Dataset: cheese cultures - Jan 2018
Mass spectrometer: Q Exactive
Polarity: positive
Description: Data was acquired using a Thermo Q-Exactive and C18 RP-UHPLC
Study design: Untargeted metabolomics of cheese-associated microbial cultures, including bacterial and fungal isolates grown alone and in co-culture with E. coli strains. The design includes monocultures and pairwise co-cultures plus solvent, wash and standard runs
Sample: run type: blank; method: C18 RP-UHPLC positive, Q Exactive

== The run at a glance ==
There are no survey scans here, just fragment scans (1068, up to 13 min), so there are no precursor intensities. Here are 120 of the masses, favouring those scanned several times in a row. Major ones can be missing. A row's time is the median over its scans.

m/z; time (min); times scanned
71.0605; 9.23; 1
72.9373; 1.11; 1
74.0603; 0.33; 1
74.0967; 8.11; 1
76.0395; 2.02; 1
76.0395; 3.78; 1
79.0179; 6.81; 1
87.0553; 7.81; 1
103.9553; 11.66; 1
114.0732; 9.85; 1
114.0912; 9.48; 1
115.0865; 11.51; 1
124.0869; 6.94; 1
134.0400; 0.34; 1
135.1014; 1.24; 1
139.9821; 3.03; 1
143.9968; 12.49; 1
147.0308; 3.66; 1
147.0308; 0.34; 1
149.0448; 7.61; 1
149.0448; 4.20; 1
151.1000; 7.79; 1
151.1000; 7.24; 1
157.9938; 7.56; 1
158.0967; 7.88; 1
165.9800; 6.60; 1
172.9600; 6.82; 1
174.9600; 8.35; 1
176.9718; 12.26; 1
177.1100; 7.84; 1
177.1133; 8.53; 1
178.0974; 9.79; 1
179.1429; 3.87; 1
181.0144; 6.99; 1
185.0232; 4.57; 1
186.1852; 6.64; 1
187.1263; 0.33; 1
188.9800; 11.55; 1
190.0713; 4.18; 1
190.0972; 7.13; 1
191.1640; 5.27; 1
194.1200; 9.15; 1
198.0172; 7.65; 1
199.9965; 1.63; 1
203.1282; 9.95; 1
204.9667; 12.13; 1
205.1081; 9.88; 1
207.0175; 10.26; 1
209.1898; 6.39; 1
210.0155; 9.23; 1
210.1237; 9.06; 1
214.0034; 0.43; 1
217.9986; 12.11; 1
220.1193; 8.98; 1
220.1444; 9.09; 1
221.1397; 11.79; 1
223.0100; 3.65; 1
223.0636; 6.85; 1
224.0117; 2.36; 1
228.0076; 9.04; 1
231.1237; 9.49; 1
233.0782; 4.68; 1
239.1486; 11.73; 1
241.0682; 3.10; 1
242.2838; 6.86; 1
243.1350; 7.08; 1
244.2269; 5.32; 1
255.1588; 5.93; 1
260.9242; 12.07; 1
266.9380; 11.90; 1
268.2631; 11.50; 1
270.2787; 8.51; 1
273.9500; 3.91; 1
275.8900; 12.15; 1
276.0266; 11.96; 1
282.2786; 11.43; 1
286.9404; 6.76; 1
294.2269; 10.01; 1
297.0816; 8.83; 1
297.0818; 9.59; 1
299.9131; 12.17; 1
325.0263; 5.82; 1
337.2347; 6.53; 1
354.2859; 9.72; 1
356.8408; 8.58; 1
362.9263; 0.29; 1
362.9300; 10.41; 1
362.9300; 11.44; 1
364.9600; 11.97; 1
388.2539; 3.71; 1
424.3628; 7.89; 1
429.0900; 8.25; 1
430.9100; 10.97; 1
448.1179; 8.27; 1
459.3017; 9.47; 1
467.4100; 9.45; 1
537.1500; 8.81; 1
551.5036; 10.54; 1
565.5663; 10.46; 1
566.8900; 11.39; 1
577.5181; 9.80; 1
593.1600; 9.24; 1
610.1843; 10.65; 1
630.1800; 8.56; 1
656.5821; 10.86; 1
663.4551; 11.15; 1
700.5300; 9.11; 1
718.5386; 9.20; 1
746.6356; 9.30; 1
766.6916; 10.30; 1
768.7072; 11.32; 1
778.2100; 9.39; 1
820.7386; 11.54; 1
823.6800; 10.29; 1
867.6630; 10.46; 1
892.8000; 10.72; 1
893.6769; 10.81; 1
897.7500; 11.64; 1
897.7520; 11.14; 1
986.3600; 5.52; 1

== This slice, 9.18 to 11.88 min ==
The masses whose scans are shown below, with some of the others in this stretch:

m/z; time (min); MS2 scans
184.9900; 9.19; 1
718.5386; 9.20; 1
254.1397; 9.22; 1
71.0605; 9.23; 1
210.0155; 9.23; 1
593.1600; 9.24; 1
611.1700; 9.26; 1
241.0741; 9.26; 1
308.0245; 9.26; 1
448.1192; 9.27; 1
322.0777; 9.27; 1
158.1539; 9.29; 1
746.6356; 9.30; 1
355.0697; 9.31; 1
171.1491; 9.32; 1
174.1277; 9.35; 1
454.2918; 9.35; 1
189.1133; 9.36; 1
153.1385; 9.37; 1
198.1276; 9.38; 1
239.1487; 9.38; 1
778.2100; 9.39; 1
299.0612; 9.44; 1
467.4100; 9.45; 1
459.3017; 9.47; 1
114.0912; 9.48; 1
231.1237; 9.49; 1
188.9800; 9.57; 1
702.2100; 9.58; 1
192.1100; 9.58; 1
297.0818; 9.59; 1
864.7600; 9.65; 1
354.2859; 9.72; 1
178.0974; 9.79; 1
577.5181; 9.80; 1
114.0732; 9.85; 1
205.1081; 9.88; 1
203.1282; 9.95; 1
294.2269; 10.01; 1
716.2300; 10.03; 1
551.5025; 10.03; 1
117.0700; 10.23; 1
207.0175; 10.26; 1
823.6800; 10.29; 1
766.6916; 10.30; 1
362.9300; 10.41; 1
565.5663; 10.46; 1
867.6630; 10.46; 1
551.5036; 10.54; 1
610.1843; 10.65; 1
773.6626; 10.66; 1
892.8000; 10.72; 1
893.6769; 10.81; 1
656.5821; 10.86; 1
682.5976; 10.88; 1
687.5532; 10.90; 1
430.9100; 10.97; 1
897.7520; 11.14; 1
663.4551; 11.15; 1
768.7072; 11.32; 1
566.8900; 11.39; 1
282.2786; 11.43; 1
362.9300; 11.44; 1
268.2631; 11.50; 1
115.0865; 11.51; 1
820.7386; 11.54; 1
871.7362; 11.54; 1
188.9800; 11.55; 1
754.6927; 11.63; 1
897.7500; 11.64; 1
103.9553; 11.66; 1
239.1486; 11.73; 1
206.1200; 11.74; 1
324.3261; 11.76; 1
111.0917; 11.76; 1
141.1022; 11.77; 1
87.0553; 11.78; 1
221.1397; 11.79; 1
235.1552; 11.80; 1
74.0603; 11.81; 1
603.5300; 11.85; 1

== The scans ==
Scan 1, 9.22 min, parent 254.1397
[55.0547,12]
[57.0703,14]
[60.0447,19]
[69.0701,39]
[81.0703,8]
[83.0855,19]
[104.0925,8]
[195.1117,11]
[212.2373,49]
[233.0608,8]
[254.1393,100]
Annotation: Best ion formula, uncertain: C13H20NO4+. This spectrum alone may not be enough to confirm it. Estimated probability 0.56.
Assigned peaks: 55.0547: C4H7+ (loss of C9H13NO4) | 57.0703: C4H9+ (loss of C9H11NO4) | 60.0447: C2H6NO+ (loss of C11H14O3) | 69.0701: C5H9+ (loss of C8H11NO4) | 81.0703: C6H9+ (loss of C7H11NO4) | 83.0855: C6H11+ (loss of C7H9NO4) | 254.1393: C13H20NO4+ precursor

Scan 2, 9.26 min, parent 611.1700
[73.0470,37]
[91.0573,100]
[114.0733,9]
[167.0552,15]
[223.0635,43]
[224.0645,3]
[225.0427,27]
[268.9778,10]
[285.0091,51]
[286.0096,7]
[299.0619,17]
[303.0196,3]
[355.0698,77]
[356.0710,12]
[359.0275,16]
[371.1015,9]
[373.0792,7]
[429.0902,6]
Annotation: Reads as siloxane background ion. Estimated probability 0.95.

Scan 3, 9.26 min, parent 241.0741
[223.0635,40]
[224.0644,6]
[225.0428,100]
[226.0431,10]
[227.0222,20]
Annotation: Reads as siloxane background ion. Estimated probability 0.95.

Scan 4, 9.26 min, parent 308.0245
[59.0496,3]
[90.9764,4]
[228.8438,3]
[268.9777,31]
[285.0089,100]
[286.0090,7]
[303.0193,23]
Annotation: Reads as siloxane background ion. Estimated probability 0.95.

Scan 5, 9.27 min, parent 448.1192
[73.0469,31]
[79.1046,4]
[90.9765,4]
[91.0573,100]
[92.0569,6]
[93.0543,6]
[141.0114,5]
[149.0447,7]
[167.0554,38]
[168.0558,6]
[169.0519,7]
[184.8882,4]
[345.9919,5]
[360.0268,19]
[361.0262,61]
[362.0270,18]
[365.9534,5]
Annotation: Reads as metal adduct ion. Estimated probability 0.54.

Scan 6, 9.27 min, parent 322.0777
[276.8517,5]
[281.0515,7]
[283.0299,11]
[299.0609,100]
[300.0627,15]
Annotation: Reads as siloxane background ion. Estimated probability 0.95.

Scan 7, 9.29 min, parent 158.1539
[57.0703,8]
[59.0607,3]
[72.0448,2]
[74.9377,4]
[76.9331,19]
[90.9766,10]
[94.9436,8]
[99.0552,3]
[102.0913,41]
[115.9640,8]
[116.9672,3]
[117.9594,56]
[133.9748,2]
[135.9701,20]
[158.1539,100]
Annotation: Best ion formula, uncertain: C9H20NO+.

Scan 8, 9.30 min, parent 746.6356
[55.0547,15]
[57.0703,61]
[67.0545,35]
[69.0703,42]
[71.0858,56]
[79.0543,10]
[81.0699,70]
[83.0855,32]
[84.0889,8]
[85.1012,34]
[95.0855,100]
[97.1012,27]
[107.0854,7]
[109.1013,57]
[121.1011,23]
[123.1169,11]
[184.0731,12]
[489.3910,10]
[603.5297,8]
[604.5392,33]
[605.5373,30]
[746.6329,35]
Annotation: By mass alone: 123.1169 C9H15+, 121.1011 C9H13+, 109.1013 C8H13+, 107.0854 C8H11+, 97.1012 C7H13+, 95.0855 C7H11+, 85.1012 C6H13+, 83.0855 C6H11+, 81.0699 C6H9+, 79.0543 C6H7+, 71.0858 C5H11+, 69.0703 C5H9+, 67.0545 C5H7+, 57.0703 C4H9+, 55.0547 C4H7+.

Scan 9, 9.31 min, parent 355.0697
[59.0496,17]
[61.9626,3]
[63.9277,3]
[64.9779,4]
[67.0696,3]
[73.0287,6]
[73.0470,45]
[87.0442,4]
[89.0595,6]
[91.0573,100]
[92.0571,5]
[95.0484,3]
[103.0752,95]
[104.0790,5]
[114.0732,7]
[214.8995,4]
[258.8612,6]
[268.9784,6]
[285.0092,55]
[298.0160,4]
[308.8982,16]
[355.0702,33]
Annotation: By mass alone: 89.0595 C4H9O2+, 73.0287 C3H5O2+, 59.0496 C3H7O+.

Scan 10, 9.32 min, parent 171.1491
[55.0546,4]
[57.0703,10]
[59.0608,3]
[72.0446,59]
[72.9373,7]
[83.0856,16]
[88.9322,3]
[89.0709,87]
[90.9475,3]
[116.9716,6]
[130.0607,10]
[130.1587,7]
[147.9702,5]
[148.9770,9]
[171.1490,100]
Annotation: [M+H]+ of C9H18N2O; best candidate, uncertain: 3-Cyclohexyl-1,1-dimethylurea, CN(C)C(=O)NC1CCCCC1. Estimated probability 0.58.
Assigned peaks: 55.0546: C4H7+ (loss of C5H12N2O) | 57.0703: C4H9+ (loss of C5H10N2O) | 72.0446: C3H6NO+ (loss of C6H13N) | 83.0856: C6H11+ (loss of C3H8N2O) | 89.0709: C3H9N2O+ (loss of C6H10) | 171.1490: C9H19N2O+ precursor
Candidates for C9H18N2O [M+H]+, with the chance of each: 3-Cyclohexyl-1,1-dimethylurea, CN(C)C(=O)NC1CCCCC1: 58% | something else: 42%

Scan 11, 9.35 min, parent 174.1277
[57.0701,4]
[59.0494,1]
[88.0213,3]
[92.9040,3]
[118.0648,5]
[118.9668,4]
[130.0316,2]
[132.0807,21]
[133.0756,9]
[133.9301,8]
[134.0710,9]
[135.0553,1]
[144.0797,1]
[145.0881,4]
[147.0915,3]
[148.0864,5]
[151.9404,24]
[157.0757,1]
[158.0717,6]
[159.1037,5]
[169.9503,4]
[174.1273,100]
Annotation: Composition C12H16N+; not identified further.

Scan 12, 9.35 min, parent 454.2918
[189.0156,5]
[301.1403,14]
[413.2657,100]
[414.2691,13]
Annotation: Best ion formula, uncertain: C26H41NNaO4+. Another ion of the same compound would help confirm this. Estimated probability 0.51.
Assigned peaks: 189.0156: C8H6NaO4+ | 301.1403: C16H22NaO4+ (loss of C10H19N)

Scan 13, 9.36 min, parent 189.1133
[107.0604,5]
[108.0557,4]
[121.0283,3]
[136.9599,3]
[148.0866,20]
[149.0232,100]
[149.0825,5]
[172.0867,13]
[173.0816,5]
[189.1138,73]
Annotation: Likely formula C10H12N4 ([M+H]+, ion C10H13N4+).

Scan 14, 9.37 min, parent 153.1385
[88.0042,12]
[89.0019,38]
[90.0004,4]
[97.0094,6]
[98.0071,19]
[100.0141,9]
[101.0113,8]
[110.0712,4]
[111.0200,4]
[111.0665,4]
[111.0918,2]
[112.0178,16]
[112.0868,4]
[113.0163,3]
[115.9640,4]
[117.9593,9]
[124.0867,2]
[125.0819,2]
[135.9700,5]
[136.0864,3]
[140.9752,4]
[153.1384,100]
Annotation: Composition C9H17N2+; not identified further. Another ion of the same compound would help confirm this.

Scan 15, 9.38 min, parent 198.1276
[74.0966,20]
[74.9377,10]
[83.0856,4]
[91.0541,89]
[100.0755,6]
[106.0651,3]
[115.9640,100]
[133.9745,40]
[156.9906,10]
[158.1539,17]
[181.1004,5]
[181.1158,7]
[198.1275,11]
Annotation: Composition C14H16N+; not identified further. Much of the strong signal is not assigned to this ion.

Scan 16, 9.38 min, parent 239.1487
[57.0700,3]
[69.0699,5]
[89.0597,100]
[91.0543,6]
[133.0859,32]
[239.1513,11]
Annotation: [M+H]+ of C10H22O6; best candidate, uncertain: pentaethylene glycol, OCCOCCOCCOCCOCCO. Estimated probability 0.68.
Assigned peaks: 69.0699: C5H9+ | 89.0597: C4H9O2+ (loss of C6H14O4) | 91.0543: C7H7+ | 133.0859: C6H13O3+ (loss of C4H10O3) | 239.1513: C10H23O6+ precursor
Candidates for C10H22O6 [M+H]+, with the chance of each: pentaethylene glycol, OCCOCCOCCOCCOCCO: 68% | 4-[2-[2-(2-hydroxyethoxy)ethoxy]ethoxy]butane-1,3-diol, OCCOCCOCCOCC(O)CCO: 3% | something else: 29%

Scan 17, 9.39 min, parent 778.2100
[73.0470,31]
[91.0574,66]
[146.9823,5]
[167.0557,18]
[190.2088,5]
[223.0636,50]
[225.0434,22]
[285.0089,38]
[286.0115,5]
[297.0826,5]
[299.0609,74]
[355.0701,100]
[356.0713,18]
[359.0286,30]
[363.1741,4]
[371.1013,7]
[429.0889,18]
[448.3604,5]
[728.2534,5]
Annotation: Reads as siloxane background ion. Estimated probability 0.95.

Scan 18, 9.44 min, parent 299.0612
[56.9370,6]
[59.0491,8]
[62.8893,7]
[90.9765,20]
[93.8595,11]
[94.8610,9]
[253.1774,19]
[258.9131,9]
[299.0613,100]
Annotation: [M+H]+ of C12H15N2O3PS; best candidate, uncertain: Quinalphos, CCOP(=S)(OCC)Oc1cnc2ccccc2n1.

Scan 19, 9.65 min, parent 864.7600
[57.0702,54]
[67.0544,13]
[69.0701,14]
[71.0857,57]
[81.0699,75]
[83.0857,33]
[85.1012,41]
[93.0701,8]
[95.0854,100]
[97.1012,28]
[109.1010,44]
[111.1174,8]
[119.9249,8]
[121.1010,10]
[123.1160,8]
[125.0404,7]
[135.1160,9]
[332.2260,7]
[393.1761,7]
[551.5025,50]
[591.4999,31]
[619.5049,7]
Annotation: Likely formula C53H98O7 ([M+NH4]+, ion C53H102NO7+). Estimated probability 0.97. Class: Glycerolipids.
Assigned peaks: 57.0702: C4H9+ | 67.0544: C5H7+ | 69.0701: C5H9+ | 71.0857: C5H11+ | 81.0699: C6H9+ | 83.0857: C6H11+ | 85.1012: C6H13+ | 93.0701: C7H9+ | 95.0854: C7H11+ | 97.1012: C7H13+ | 109.1010: C8H13+ | 111.1174: C8H15+ | 121.1010: C9H13+ | 123.1160: C9H15+ | 135.1160: C10H15+ | 551.5025: C35H67O4+ | 591.4999: C37H67O5+

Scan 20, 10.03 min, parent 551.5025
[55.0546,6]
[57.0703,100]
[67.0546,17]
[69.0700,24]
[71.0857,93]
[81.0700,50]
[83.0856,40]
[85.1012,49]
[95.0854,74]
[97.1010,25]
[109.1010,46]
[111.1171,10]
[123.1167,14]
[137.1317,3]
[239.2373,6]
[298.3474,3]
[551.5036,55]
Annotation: Best ion formula, uncertain: C35H67O4+.
Assigned peaks: 55.0546: C4H7+ | 57.0703: C4H9+ | 67.0546: C5H7+ | 69.0700: C5H9+ | 71.0857: C5H11+ | 81.0700: C6H9+ | 83.0856: C6H11+ | 85.1012: C6H13+ | 95.0854: C7H11+ | 97.1010: C7H13+ | 109.1010: C8H13+ | 111.1171: C8H15+ | 123.1167: C9H15+ | 239.2373: C16H31O+ | 551.5036: C35H67O4+ precursor

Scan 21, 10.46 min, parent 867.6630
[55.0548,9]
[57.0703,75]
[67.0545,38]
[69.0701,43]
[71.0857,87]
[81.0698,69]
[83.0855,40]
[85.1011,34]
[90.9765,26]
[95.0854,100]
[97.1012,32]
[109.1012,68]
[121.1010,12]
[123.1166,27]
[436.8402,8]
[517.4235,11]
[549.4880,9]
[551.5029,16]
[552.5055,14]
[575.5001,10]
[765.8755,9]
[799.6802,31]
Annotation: By mass alone: 123.1166 C9H15+, 121.1010 C9H13+, 109.1012 C8H13+, 97.1012 C7H13+, 95.0854 C7H11+, 85.1011 C6H13+, 83.0855 C6H11+, 81.0698 C6H9+, 71.0857 C5H11+, 69.0701 C5H9+, 67.0545 C5H7+, 57.0703 C4H9+, 55.0548 C4H7+.

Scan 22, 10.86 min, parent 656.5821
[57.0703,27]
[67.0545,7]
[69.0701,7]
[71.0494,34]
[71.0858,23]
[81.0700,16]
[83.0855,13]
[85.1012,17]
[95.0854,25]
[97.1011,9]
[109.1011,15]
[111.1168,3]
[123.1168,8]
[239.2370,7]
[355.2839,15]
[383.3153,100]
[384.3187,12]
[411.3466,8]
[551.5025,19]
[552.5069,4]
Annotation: Likely formula C39H74O6 ([M+NH4]+, ion C39H78NO6+). Estimated probability 1.00.
Assigned peaks: 57.0703: C4H9+ | 67.0545: C5H7+ | 69.0701: C5H9+ | 71.0494: C4H7O+ | 71.0858: C5H11+ | 81.0700: C6H9+ | 83.0855: C6H11+ | 85.1012: C6H13+ | 95.0854: C7H11+ | 97.1011: C7H13+ | 109.1011: C8H13+ | 123.1168: C9H15+ | 239.2370: C16H31O+ | 355.2839: C21H39O4+ | 383.3153: C23H43O4+ | 411.3466: C25H47O4+ | 551.5025: C35H67O4+ (loss of C4H11NO2)

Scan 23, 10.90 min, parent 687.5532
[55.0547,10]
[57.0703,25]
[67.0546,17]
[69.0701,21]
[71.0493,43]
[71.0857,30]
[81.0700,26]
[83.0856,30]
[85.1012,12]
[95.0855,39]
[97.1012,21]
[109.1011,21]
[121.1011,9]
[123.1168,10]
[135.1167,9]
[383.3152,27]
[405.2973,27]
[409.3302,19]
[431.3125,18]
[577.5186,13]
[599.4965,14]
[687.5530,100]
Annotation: Likely formula C41H76O6 ([M+Na]+, ion C41H76NaO6+). Estimated probability 0.99. Class: Glycerolipids.
Assigned peaks: 55.0547: C4H7+ | 57.0703: C4H9+ | 67.0546: C5H7+ | 69.0701: C5H9+ | 71.0493: C4H7O+ | 71.0857: C5H11+ | 81.0700: C6H9+ | 83.0856: C6H11+ | 85.1012: C6H13+ | 95.0855: C7H11+ | 97.1012: C7H13+ | 109.1011: C8H13+ | 121.1011: C9H13+ | 123.1168: C9H15+ | 135.1167: C10H15+ | 431.3125: C25H44NaO4+ | 599.4965: C37H68NaO4+ (loss of C4H8O2) | 687.5530: C41H76NaO6+ precursor

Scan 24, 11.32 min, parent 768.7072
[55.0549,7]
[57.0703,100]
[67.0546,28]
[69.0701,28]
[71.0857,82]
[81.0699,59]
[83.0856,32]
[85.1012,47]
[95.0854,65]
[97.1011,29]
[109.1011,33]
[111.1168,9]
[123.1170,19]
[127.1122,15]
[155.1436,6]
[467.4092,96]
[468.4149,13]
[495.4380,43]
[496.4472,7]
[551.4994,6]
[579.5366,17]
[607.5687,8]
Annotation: [M+NH4]+ of TG 44:0, C47H90O6 (rule-based lipid annotation).
Assigned peaks: 55.0549: C4H7+ | 57.0703: C4H9+ | 67.0546: C5H7+ | 69.0701: C5H9+ | 71.0857: C5H11+ | 81.0699: C6H9+ | 83.0856: C6H11+ | 85.1012: C6H13+ | 95.0854: C7H11+ | 97.1011: C7H13+ | 109.1011: C8H13+ | 111.1168: C8H15+ | 123.1170: C9H15+ | 127.1122: C8H15O+ | 155.1436: C10H19O+ | 467.4092: C29H55O4+ | 495.4380: C31H59O4+ | 551.4994: C35H67O4+ | 579.5366: C37H71O4+ (loss of C10H23NO2) | 607.5687: C39H75O4+ (loss of C8H19NO2)

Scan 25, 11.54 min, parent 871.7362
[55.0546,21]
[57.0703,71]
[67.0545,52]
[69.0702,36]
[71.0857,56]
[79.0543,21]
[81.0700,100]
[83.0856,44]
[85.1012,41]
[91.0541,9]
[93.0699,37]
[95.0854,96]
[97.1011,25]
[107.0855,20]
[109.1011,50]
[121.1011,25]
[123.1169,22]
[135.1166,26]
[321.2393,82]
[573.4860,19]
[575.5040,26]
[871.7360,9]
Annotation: Best ion formula, uncertain: C53H100NaO7+.
Assigned peaks: 55.0546: C4H7+ | 57.0703: C4H9+ | 67.0545: C5H7+ | 69.0702: C5H9+ | 71.0857: C5H11+ | 79.0543: C6H7+ | 81.0700: C6H9+ | 83.0856: C6H11+ | 85.1012: C6H13+ | 91.0541: C7H7+ | 93.0699: C7H9+ | 95.0854: C7H11+ | 97.1011: C7H13+ | 107.0855: C8H11+ | 109.1011: C8H13+ | 121.1011: C9H13+ | 123.1169: C9H15+ | 135.1166: C10H15+ | 321.2393: C18H34NaO3+ | 871.7360: C53H100NaO7+ precursor

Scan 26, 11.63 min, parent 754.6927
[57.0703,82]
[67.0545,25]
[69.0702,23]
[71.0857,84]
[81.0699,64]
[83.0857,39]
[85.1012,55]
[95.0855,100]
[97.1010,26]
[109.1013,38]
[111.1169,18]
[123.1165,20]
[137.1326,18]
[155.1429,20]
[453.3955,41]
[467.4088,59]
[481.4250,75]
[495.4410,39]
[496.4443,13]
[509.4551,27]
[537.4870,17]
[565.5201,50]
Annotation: triacylglycerol; TG 43:0; C46H88O6; [M+NH4]+. Sum composition; the individual chains are not resolved.
Assigned peaks: 57.0703: C4H9+ | 67.0545: C5H7+ | 69.0702: C5H9+ | 71.0857: C5H11+ | 81.0699: C6H9+ | 83.0857: C6H11+ | 85.1012: C6H13+ | 95.0855: C7H11+ | 97.1010: C7H13+ | 109.1013: C8H13+ | 111.1169: C8H15+ | 123.1165: C9H15+ | 137.1326: C10H17+ | 155.1429: C10H19O+ | 453.3955: C28H53O4+ | 467.4088: C29H55O4+ | 481.4250: C30H57O4+ | 495.4410: C31H59O4+ | 509.4551: C32H61O4+ | 537.4870: C34H65O4+ | 565.5201: C36H69O4+ (loss of C10H23NO2)

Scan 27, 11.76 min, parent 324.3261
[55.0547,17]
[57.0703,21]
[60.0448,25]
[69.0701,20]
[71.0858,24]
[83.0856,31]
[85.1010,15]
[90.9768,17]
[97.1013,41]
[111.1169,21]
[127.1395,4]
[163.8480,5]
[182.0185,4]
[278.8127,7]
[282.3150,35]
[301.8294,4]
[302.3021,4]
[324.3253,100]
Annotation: Composition C21H42NO+; not identified further. Estimated probability 1.00.
Assigned peaks: 55.0547: C4H7+ | 57.0703: C4H9+ | 60.0448: C2H6NO+ | 69.0701: C5H9+ | 71.0858: C5H11+ | 83.0856: C6H11+ | 85.1010: C6H13+ | 97.1013: C7H13+ | 111.1169: C8H15+ | 282.3150: C19H40N+ (loss of C2H2O) | 324.3253: C21H42NO+ precursor

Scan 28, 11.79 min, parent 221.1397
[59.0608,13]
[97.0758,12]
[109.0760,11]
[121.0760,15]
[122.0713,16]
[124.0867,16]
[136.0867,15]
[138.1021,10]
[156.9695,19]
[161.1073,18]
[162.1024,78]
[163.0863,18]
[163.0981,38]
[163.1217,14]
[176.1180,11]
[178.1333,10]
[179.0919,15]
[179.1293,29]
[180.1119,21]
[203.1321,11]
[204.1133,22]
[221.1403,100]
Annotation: Best ion formula, uncertain: C11H17N4O+. Estimated probability 0.59.
Assigned peaks: 59.0608: C2H7N2+ (loss of C9H10N2O) | 97.0758: C5H9N2+ (loss of C6H8N2O) | 109.0760: C6H9N2+ (loss of C5H8N2O) | 121.0760: C7H9N2+ (loss of C4H8N2O) | 122.0713: C6H8N3+ (loss of C5H9NO) | 124.0867: C6H10N3+ (loss of C5H7NO) | 136.0867: C7H10N3+ (loss of C4H7NO) | 138.1021: C7H12N3+ (loss of C4H5NO) | 161.1073: C10H13N2+ (loss of CH4N2O) | 162.1024: C9H12N3+ (loss of C2H5NO) | 163.0863: C9H11N2O+ (loss of C2H6N2) | 163.0981: C8H11N4+ (loss of C3H6O) | 163.1217: C10H15N2+ (loss of CH2N2O) | 176.1180: C10H14N3+ (loss of CH3NO) | 178.1333: C10H16N3+ (loss of HNCO) | 179.0919: C8H11N4O+ (loss of C3H6) | 179.1293: C9H15N4+ (loss of C2H2O) | 180.1119: C9H14N3O+ (loss of C2H3N) | 204.1133: C11H14N3O+ (loss of NH3) | 221.1403: C11H17N4O+ precursor

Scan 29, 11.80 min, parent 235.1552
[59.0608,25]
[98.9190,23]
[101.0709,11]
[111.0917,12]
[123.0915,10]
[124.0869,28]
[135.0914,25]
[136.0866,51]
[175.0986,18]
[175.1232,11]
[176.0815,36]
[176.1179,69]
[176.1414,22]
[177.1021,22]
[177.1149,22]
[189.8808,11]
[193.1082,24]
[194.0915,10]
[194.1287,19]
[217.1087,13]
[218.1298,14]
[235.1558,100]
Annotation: Precursor ion composition C12H19N4O+; no structure assigned.
Assigned peaks: 59.0608: C2H7N2+ (loss of C10H12N2O) | 101.0709: C4H9N2O+ (loss of C8H10N2) | 111.0917: C6H11N2+ (loss of C6H8N2O) | 123.0915: C7H11N2+ (loss of C5H8N2O) | 124.0869: C6H10N3+ (loss of C6H9NO) | 135.0914: C8H11N2+ (loss of C4H8N2O) | 136.0866: C7H10N3+ (loss of C5H9NO) | 175.0986: C9H11N4+ (loss of C3H8O) | 175.1232: C11H15N2+ (loss of CH4N2O) | 176.0815: C9H10N3O+ (loss of C3H9N) | 176.1179: C10H14N3+ (loss of C2H5NO) | 177.1021: C10H13N2O+ (loss of C2H6N2) | 193.1082: C9H13N4O+ (loss of C3H6) | 194.1287: C10H16N3O+ (loss of C2H3N) | 218.1298: C12H16N3O+ (loss of NH3) | 235.1558: C12H19N4O+ precursor

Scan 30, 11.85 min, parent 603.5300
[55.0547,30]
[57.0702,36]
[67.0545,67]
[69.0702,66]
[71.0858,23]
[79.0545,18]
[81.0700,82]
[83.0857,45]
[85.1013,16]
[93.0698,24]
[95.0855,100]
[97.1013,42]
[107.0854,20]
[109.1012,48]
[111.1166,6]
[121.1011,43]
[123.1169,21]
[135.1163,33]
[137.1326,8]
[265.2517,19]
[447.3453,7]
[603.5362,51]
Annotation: Likely formula C39H72O5 ([M+H-H2O]+, ion C39H71O4+). Estimated probability 0.94.
Assigned peaks: 55.0547: C4H7+ | 57.0702: C4H9+ | 67.0545: C5H7+ | 69.0702: C5H9+ | 71.0858: C5H11+ | 79.0545: C6H7+ | 81.0700: C6H9+ | 83.0857: C6H11+ | 85.1013: C6H13+ | 93.0698: C7H9+ | 95.0855: C7H11+ | 97.1013: C7H13+ | 107.0854: C8H11+ | 109.1012: C8H13+ | 111.1166: C8H15+ | 121.1011: C9H13+ | 123.1169: C9H15+ | 135.1163: C10H15+ | 137.1326: C10H17+ | 265.2517: C18H33O+ | 447.3453: C28H47O4+ (loss of C11H24) | 603.5362: C39H71O4+ precursor

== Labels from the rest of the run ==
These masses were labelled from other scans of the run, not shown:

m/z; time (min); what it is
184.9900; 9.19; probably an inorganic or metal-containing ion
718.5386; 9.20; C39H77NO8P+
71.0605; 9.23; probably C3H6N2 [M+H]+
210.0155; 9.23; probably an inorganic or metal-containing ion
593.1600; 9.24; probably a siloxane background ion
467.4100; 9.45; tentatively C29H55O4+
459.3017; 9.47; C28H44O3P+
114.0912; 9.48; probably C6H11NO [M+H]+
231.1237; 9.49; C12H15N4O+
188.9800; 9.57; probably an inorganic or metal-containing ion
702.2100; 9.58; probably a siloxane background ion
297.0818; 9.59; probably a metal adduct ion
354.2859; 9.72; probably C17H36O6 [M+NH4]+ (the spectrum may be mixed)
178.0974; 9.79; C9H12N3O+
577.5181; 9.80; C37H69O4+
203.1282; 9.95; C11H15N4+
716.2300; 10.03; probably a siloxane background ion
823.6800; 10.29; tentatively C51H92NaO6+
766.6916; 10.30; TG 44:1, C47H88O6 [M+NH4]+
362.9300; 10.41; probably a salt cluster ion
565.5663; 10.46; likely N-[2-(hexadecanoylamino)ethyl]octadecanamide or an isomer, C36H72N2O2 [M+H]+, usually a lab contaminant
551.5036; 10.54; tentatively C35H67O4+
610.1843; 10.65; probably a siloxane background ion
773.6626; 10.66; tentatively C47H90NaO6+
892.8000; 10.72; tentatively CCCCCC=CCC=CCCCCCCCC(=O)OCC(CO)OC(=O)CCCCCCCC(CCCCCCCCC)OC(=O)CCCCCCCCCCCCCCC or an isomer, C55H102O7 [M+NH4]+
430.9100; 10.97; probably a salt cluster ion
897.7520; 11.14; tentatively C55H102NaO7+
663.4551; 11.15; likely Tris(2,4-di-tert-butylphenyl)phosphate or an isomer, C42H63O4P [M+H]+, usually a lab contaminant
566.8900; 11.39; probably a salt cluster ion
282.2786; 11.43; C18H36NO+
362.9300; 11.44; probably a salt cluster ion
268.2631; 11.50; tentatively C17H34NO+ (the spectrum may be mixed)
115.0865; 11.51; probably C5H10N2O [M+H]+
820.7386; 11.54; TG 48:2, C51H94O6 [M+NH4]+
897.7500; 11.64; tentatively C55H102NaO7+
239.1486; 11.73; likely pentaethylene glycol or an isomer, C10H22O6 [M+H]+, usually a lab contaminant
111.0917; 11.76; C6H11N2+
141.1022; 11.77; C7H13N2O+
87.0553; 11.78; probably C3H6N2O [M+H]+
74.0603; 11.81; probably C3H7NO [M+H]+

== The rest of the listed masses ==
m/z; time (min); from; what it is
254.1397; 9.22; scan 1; tentatively C13H20NO4+
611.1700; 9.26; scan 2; probably a siloxane background ion
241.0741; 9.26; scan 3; probably a siloxane background ion
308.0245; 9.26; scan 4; probably a siloxane background ion
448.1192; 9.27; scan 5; probably a metal adduct ion
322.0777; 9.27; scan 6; probably a siloxane background ion
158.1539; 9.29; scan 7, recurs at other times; tentatively C9H20NO+ (perhaps background, or a peak's tail)
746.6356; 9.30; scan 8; unknown
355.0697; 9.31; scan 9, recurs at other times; unknown (perhaps background, or a peak's tail)
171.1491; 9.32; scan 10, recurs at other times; tentatively 3-Cyclohexyl-1,1-dimethylurea, C9H18N2O [M+H]+ (perhaps background, or a peak's tail)
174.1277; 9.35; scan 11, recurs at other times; probably C12H16N+ (perhaps background, or a peak's tail)
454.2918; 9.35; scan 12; tentatively C26H41NNaO4+
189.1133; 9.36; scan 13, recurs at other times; probably C10H12N4 [M+H]+ (perhaps background, or a peak's tail)
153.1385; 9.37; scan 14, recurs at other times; probably C9H17N2+ (perhaps background, or a peak's tail)
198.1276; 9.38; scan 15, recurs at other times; probably C14H16N+ (the spectrum may be mixed) (perhaps background, or a peak's tail)
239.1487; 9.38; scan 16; tentatively pentaethylene glycol, C10H22O6 [M+H]+, usually a lab contaminant
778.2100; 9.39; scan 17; probably a siloxane background ion
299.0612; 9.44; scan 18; tentatively Quinalphos, C12H15N2O3PS [M+H]+
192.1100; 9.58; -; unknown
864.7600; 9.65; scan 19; probably C53H98O7 [M+NH4]+
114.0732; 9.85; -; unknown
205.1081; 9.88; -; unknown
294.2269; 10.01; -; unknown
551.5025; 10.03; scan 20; tentatively C35H67O4+
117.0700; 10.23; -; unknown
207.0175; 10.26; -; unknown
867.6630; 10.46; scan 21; unknown
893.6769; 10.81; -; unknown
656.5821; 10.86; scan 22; probably C39H74O6 [M+NH4]+
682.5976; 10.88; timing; probably [M+NH4]+ of the molecule that gives 687.5532 (C41H76O6)
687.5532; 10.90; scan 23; probably C41H76O6 [M+Na]+
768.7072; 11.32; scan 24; TG 44:0, C47H90O6 [M+NH4]+
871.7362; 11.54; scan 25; tentatively C53H100NaO7+
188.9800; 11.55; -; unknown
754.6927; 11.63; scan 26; TG 43:0, C46H88O6 [M+NH4]+
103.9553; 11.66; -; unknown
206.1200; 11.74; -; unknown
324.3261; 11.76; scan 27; C21H42NO+
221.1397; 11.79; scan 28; tentatively C11H17N4O+
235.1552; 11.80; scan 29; C12H19N4O+
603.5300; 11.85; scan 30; probably C39H72O5 [M+H-H2O]+

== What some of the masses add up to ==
- At 10.90 min, 2 masses probably come from one molecule, C41H76O6: 687.5532 [M+Na]+ and 682.5976 [M+NH4]+.